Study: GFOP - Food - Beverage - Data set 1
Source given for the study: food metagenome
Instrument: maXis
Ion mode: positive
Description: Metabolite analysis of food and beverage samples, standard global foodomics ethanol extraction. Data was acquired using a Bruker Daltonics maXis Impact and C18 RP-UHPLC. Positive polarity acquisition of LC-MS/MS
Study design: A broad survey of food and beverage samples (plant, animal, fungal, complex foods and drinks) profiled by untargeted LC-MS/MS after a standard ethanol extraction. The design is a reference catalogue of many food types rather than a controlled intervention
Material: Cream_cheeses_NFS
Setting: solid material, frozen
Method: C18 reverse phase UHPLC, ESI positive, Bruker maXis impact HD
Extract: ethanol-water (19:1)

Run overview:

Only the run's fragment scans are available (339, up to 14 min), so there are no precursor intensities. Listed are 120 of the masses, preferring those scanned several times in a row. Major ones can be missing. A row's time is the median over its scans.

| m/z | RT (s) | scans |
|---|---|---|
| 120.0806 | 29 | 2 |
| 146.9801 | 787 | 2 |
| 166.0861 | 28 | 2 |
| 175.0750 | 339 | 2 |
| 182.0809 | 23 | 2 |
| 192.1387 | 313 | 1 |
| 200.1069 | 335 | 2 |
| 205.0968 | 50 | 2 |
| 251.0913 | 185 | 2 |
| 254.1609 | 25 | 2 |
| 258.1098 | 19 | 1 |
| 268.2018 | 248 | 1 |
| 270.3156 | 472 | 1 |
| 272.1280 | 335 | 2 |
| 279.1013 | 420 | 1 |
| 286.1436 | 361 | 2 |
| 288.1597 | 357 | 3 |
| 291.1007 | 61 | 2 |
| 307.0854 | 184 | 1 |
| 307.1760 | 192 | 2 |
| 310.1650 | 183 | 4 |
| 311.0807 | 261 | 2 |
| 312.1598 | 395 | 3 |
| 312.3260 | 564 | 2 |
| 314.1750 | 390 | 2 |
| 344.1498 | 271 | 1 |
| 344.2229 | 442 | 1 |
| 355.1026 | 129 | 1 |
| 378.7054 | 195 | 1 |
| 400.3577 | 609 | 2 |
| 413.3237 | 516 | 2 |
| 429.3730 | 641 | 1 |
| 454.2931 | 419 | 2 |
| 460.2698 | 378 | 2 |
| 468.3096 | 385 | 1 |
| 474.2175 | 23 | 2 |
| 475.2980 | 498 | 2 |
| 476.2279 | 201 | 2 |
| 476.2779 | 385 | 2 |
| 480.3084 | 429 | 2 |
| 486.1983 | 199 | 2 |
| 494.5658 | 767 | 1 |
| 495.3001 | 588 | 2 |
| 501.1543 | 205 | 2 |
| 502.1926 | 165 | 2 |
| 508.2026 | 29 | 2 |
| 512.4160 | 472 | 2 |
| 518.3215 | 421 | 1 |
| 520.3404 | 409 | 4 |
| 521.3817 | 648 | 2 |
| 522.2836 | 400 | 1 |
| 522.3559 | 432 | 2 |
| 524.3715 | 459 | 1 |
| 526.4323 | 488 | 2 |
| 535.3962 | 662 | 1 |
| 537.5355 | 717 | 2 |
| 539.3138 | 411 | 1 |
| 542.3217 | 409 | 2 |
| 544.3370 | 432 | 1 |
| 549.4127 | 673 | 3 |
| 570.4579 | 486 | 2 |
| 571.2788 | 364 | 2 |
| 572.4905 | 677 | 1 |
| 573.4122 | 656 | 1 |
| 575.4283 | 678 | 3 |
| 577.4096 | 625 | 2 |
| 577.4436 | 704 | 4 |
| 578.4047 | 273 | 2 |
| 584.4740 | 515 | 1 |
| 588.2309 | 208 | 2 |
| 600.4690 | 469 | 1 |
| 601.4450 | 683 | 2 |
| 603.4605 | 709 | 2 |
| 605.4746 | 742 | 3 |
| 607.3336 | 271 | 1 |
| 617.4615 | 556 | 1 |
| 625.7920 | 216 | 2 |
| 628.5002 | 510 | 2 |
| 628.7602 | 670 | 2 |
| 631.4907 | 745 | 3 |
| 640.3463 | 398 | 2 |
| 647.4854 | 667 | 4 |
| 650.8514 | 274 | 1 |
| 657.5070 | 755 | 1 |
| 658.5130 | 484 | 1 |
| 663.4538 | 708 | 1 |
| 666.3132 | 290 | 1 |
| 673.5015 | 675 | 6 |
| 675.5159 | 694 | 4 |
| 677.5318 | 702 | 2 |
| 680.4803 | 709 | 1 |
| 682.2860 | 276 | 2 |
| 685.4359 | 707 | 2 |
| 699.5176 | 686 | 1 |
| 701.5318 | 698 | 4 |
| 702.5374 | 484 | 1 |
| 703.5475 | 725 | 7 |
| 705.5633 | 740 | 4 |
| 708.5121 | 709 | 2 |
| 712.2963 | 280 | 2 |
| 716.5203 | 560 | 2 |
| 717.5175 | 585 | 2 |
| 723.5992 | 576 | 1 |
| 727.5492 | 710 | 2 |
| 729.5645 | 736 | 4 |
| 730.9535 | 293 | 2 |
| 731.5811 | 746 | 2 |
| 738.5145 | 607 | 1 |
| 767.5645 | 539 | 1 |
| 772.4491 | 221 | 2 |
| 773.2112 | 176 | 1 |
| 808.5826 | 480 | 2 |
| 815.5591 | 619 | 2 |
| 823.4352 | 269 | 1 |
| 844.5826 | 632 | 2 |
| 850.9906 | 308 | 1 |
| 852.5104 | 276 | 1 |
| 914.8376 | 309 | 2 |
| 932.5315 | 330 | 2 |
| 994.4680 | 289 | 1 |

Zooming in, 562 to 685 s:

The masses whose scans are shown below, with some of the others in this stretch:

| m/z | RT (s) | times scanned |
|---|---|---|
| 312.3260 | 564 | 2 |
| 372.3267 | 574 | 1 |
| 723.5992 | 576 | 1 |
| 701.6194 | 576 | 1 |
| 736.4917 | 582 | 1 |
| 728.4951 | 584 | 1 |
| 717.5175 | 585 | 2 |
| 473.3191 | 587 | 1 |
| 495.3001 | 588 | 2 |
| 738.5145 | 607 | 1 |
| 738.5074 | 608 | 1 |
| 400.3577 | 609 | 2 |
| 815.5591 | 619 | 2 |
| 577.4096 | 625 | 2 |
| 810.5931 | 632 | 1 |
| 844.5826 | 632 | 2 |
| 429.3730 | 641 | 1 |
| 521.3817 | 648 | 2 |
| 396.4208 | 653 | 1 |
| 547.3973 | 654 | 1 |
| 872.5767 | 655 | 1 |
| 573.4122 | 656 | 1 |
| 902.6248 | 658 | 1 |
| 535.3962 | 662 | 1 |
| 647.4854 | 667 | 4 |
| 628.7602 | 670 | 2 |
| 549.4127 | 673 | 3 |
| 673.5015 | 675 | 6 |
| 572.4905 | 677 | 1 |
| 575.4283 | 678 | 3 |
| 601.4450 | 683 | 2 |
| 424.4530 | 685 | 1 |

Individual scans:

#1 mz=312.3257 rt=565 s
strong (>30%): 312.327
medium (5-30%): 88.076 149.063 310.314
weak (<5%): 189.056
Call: Composition C20H42NO+; not identified further. A better scan would help confirm this.

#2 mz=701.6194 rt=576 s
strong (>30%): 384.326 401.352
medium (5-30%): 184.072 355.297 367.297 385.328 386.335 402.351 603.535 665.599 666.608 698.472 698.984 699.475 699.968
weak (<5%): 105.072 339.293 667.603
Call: Best ion formula, uncertain: C44H81N2O4+. Likely class: Fatty Acyls.
Possible structures for C44H80N2O4 [M+H]+ (probability):
CCCCCCC(O)CCCCCCCCCCC(=O)NCc1cccc(CNC(=O)CCCCCCCCCCC(O)CCCCCC)c1, p=28%
CCCCCCC(O)CCCCCCCCCCC(=O)NCc1ccc(CNC(=O)CCCCCCCCCCC(O)CCCCCC)cc1, p=17%
CCCCCCCC(O)CCCCCCCCCC(=O)NCc1cccc(CNC(=O)CCCCCCCCCC(O)CCCCCCC)c1, p=3%
other, p=52%
Peaks:
355.297 C25H39O+
367.297 C21H39N2O3+
384.326 C26H42NO+
401.352 C26H45N2O+
402.351 C27H46O2+•
603.535 C39H71O4+ (C5H10N2 lost)
665.599 C44H77N2O2+ (2 H2O lost)
666.608 C44H78N2O2+•

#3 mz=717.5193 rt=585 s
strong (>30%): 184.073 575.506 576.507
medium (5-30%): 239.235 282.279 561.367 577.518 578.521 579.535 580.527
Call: Candidate ion formulas, none certain: C38H74N2O8P+ 0.17.

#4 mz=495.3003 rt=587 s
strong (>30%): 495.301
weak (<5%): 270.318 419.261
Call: [M]+ of C33H39N2O2, probably Cc1ccc(-c2ccc3c(c2)C=C(C(=O)Nc2ccc(C[N+](C)(C)C4CCOCC4)cc2)CCC3)cc1. A better scan would help confirm this.
Possible structures for C33H39N2O2 [M]+ (probability):
Cc1ccc(-c2ccc3c(c2)C=C(C(=O)Nc2ccc(C[N+](C)(C)C4CCOCC4)cc2)CCC3)cc1, p=72%
other, p=28%
Peaks:
419.261 C31H33N+•
495.301 precursor

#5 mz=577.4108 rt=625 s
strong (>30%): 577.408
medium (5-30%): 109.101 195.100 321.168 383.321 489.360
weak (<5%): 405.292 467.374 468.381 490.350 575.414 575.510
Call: Best ion formula, uncertain: C32H58NaO7+.
Peaks:
109.101 C8H13+
195.100 C11H15O3+
321.168 C16H26NaO5+
467.374 C28H51O5+
489.360 C30H49O5+
577.408 precursor

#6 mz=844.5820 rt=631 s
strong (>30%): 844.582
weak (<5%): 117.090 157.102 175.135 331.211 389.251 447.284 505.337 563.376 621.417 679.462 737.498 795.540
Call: Best ion formula, uncertain: C49H83NO8P+. A better scan would help confirm this.

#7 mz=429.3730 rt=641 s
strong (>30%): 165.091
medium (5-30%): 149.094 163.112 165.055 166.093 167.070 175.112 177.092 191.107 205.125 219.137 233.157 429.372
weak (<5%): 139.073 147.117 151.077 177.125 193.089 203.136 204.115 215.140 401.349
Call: Composition C29H49O2+; not identified further. A better scan would help confirm this.
Peaks:
163.112 C11H15O+
165.091 C10H13O2+
175.112 C12H15O+
191.107 C12H15O2+
219.137 C14H19O2+
429.372 precursor

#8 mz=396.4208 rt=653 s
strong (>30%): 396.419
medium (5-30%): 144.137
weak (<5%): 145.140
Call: Composition C26H54NO+; not identified further. A better scan would help confirm this.

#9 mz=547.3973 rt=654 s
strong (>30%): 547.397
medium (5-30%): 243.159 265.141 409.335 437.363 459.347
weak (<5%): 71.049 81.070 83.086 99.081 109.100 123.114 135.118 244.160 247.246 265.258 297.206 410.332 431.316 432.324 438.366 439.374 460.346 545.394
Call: Best ion formula, uncertain: C31H56NaO6+.
Peaks:
71.049 C4H7O+
81.070 C6H9+
83.086 C6H11+
99.081 C6H11O+
243.159 C13H23O4+
265.141 C13H22NaO4+
297.206 C17H29O4+
437.363 C27H49O4+
439.374 C25H52NaO4+
459.347 C29H47O4+

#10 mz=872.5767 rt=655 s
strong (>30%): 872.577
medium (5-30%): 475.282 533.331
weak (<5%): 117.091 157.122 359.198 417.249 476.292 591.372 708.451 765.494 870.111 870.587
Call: Best ion formula, uncertain: C50H83NO9P+. A better scan would help confirm this.

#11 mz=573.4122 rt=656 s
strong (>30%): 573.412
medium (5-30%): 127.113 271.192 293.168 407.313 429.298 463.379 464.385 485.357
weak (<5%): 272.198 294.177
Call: Best ion formula, uncertain: C33H58NaO6+.
Peaks:
271.192 C15H27O4+
429.298 C25H42NaO4+
463.379 C29H51O4+
573.412 precursor

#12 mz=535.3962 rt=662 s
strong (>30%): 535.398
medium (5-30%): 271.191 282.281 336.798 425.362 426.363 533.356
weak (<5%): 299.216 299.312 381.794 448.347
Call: Composition C30H56NaO6+; not identified further. A better scan would help confirm this.

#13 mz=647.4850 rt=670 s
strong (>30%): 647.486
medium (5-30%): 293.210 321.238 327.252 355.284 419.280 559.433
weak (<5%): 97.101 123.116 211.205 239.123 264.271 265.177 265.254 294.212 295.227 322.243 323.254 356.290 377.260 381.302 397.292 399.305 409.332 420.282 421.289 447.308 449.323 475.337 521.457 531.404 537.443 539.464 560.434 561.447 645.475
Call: Best ion formula, uncertain: C37H68NaO7+.
Peaks:
97.101 C7H13+
123.116 C9H15+
211.205 C14H27O+
265.177 C14H26NaO3+
295.227 C18H31O3+
321.238 C18H34NaO3+
323.254 C18H36NaO3+
355.284 C21H39O4+
381.302 C23H41O4+
409.332 C25H45O4+
447.308 C25H44NaO5+
449.323 C25H46NaO5+
475.337 C27H48NaO5+
521.457 C33H61O4+
531.404 C31H56NaO5+
561.447 C33H62NaO5+ (C4H6O2 lost)
647.486 precursor

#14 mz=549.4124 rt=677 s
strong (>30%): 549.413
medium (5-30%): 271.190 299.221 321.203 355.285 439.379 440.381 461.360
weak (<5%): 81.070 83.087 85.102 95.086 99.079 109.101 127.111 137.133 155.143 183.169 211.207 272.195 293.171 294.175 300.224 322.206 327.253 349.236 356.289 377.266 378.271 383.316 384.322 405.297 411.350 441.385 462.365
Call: Best ion formula, uncertain: C31H58NaO6+.
Peaks:
81.070 C6H9+
85.102 C6H13+
109.101 C8H13+
127.111 C8H15O+
137.133 C10H17+
155.143 C10H19O+
271.190 C15H27O4+
293.171 C15H26NaO4+
299.221 C17H31O4+
321.203 C17H30NaO4+
327.253 C19H35O4+
349.236 C19H34NaO4+
355.285 C21H39O4+
377.266 C21H38NaO4+
383.316 C23H43O4+
405.297 C23H42NaO4+
439.379 C27H51O4+
549.413 precursor

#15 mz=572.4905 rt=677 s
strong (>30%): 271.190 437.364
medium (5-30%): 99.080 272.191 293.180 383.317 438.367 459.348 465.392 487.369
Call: Best ion formula, uncertain: C33H66NO6+. A better scan would help confirm this. Some main peaks are unassigned, so the spectrum may be mixed.

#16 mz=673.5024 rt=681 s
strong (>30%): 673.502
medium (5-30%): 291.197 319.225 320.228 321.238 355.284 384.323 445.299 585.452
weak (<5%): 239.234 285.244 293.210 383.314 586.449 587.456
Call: Best ion formula, uncertain: C39H70NaO7+.
Peaks:
291.197 C18H27O3+
293.210 C18H29O3+
321.238 C18H34NaO3+
355.284 C21H39O4+
673.502 precursor

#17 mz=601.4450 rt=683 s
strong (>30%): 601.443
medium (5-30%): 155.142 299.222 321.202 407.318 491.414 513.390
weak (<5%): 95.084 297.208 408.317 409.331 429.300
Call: Best ion formula, uncertain: C35H62NaO6+.
Peaks:
299.222 C17H31O4+
321.202 C17H30NaO4+
429.300 C25H42NaO4+
513.390 C31H54NaO4+ (C4H8O2 lost)
601.443 precursor

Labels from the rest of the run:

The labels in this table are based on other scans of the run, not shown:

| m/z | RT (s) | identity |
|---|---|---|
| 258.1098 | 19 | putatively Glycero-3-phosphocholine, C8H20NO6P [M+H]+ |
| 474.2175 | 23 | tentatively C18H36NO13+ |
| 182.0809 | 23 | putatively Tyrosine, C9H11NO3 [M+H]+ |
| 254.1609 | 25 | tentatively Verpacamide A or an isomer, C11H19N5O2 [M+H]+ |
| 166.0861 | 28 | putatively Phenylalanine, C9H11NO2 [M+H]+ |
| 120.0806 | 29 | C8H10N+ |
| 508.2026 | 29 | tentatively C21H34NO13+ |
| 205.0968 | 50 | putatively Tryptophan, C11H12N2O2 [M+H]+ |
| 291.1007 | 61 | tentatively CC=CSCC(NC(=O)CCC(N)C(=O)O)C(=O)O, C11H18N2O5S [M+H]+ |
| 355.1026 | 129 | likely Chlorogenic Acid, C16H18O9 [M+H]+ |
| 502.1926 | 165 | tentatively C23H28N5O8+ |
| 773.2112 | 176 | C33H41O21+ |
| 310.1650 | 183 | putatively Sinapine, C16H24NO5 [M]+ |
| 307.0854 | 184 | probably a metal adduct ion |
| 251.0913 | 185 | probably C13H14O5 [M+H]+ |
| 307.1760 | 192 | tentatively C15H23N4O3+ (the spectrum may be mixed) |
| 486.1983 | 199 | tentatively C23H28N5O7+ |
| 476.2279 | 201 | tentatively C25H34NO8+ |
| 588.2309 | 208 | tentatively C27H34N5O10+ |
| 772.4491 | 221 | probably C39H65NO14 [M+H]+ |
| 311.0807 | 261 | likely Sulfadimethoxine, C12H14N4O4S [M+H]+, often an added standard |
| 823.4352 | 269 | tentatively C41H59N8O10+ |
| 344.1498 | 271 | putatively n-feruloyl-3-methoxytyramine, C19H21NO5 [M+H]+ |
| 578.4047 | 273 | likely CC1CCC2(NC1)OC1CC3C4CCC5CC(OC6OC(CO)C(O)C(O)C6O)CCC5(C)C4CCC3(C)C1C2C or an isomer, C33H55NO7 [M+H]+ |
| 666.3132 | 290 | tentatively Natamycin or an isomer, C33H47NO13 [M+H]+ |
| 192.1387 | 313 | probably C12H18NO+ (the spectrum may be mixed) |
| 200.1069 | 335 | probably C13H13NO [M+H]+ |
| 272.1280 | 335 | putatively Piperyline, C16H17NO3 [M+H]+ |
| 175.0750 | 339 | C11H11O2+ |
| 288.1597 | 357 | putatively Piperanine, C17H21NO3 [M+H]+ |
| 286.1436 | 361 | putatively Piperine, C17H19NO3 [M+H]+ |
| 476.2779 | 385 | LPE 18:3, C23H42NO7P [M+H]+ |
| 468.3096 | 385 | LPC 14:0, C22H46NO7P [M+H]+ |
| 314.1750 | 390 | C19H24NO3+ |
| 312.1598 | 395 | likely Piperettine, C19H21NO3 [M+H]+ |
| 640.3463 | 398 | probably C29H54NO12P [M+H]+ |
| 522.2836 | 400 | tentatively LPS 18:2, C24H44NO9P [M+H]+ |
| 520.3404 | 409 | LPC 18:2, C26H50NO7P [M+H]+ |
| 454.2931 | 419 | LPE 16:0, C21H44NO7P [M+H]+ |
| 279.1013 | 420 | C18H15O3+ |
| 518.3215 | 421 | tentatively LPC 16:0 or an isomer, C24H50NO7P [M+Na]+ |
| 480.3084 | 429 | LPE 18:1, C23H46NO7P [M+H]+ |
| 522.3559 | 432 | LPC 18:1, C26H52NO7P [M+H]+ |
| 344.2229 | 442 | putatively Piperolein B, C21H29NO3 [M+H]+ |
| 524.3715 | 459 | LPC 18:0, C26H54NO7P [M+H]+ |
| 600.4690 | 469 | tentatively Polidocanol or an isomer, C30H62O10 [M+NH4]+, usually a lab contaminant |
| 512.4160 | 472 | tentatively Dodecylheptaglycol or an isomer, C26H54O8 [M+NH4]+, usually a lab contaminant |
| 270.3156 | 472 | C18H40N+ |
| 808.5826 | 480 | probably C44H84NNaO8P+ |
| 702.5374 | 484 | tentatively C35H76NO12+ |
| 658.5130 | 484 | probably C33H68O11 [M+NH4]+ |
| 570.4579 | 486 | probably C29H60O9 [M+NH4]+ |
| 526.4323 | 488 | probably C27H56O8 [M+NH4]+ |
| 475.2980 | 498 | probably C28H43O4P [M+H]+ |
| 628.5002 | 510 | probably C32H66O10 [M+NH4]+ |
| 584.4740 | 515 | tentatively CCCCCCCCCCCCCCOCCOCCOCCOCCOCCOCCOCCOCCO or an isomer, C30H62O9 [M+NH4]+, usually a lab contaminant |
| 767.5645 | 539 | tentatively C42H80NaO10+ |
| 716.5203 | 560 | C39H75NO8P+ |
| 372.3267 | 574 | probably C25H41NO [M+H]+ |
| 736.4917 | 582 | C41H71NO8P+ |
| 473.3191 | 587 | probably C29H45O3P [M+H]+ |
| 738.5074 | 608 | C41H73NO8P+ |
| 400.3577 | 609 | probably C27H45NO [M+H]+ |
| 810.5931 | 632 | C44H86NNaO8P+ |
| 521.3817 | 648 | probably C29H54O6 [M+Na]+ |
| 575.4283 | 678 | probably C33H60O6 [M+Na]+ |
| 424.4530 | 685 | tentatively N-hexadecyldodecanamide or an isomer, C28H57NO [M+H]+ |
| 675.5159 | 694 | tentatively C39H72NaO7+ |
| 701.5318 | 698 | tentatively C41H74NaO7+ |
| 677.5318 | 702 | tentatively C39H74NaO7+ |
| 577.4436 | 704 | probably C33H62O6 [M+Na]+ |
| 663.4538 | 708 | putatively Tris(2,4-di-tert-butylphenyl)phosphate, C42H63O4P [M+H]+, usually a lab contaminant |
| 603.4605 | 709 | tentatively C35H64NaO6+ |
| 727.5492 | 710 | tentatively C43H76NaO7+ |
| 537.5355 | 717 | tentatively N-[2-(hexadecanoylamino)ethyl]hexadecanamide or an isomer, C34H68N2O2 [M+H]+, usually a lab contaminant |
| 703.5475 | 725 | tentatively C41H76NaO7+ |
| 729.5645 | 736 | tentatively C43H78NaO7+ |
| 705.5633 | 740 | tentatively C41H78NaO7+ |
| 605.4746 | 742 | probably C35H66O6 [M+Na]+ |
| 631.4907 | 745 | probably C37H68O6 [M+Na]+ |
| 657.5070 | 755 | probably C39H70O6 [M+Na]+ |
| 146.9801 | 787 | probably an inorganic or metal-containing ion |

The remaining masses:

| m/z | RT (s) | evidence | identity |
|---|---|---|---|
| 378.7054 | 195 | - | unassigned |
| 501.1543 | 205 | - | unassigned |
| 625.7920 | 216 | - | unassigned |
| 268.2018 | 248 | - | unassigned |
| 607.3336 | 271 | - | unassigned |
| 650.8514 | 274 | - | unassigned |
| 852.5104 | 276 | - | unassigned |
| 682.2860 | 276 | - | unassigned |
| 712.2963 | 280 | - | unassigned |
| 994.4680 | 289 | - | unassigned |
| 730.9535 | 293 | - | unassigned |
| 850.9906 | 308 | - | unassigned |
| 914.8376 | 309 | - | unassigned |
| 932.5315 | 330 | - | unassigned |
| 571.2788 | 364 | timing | probably [2M+H]+ of the molecule that gives 286.1436 (putatively Piperine) |
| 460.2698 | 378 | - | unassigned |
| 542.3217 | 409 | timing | probably [M+Na]+ of the molecule that gives 520.3404 (LPC 18:2) |
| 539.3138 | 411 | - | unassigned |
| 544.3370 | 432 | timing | probably [M+Na]+ of the molecule that gives 522.3559 (LPC 18:1) |
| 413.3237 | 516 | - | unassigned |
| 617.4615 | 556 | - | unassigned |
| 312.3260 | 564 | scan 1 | probably C20H42NO+ |
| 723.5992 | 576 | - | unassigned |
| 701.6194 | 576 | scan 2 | tentatively C44H81N2O4+ |
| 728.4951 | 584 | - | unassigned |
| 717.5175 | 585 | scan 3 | unassigned |
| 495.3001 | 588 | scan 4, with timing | likely Cc1ccc(-c2ccc3c(c2)C=C(C(=O)Nc2ccc(C[N+](C)(C)C4CCOCC4)cc2)CCC3)cc1, C33H39N2O2 [M]+, though it may just be [M+Na]+ of the molecule that gives 473.3191 (C29H45O3P) |
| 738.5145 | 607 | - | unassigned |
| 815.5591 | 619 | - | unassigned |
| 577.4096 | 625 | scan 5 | tentatively C32H58NaO7+ |
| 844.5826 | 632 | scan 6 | tentatively C49H83NO8P+ |
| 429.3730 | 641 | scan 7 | probably C29H49O2+ |
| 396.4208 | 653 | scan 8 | probably C26H54NO+ |
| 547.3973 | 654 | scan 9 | tentatively C31H56NaO6+ |
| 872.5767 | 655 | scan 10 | tentatively C50H83NO9P+ |
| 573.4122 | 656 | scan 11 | tentatively C33H58NaO6+ |
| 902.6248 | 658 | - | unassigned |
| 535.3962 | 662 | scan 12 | probably C30H56NaO6+ |
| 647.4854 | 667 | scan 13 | tentatively C37H68NaO7+ |
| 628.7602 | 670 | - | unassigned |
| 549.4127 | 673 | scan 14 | tentatively C31H58NaO6+ |
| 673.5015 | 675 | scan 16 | tentatively C39H70NaO7+ |
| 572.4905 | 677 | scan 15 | tentatively C33H66NO6+ (the spectrum may be mixed) |
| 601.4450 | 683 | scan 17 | tentatively C35H62NaO6+ |
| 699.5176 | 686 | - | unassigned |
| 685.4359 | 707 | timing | probably [M+Na]+ of the molecule that gives 663.4538 (putatively Tris(2,4-di-tert-butylphenyl)phosphate), usually a lab contaminant |
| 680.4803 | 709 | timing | probably [M+NH4]+ of the molecule that gives 663.4538 (putatively Tris(2,4-di-tert-butylphenyl)phosphate), usually a lab contaminant |
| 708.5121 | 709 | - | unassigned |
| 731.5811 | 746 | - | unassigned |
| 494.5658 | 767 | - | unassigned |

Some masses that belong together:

- At 361 s, 2 masses probably come from one molecule, putatively Piperine (C17H19NO3): 286.1436 [M+H]+ and 571.2788 [2M+H]+.
- At 409 s, 2 masses probably come from one molecule, LPC 18:2 (C26H50NO7P): 520.3404 [M+H]+ and 542.3217 [M+Na]+.
- At 432 s, 2 masses probably come from one molecule, LPC 18:1 (C26H52NO7P): 522.3559 [M+H]+ and 544.3370 [M+Na]+.
- At 708 s, 3 masses probably come from one molecule, putatively Tris(2,4-di-tert-butylphenyl)phosphate (C42H63O4P), usually a lab contaminant: 663.4538 [M+H]+, 685.4359 [M+Na]+ and 680.4803 [M+NH4]+.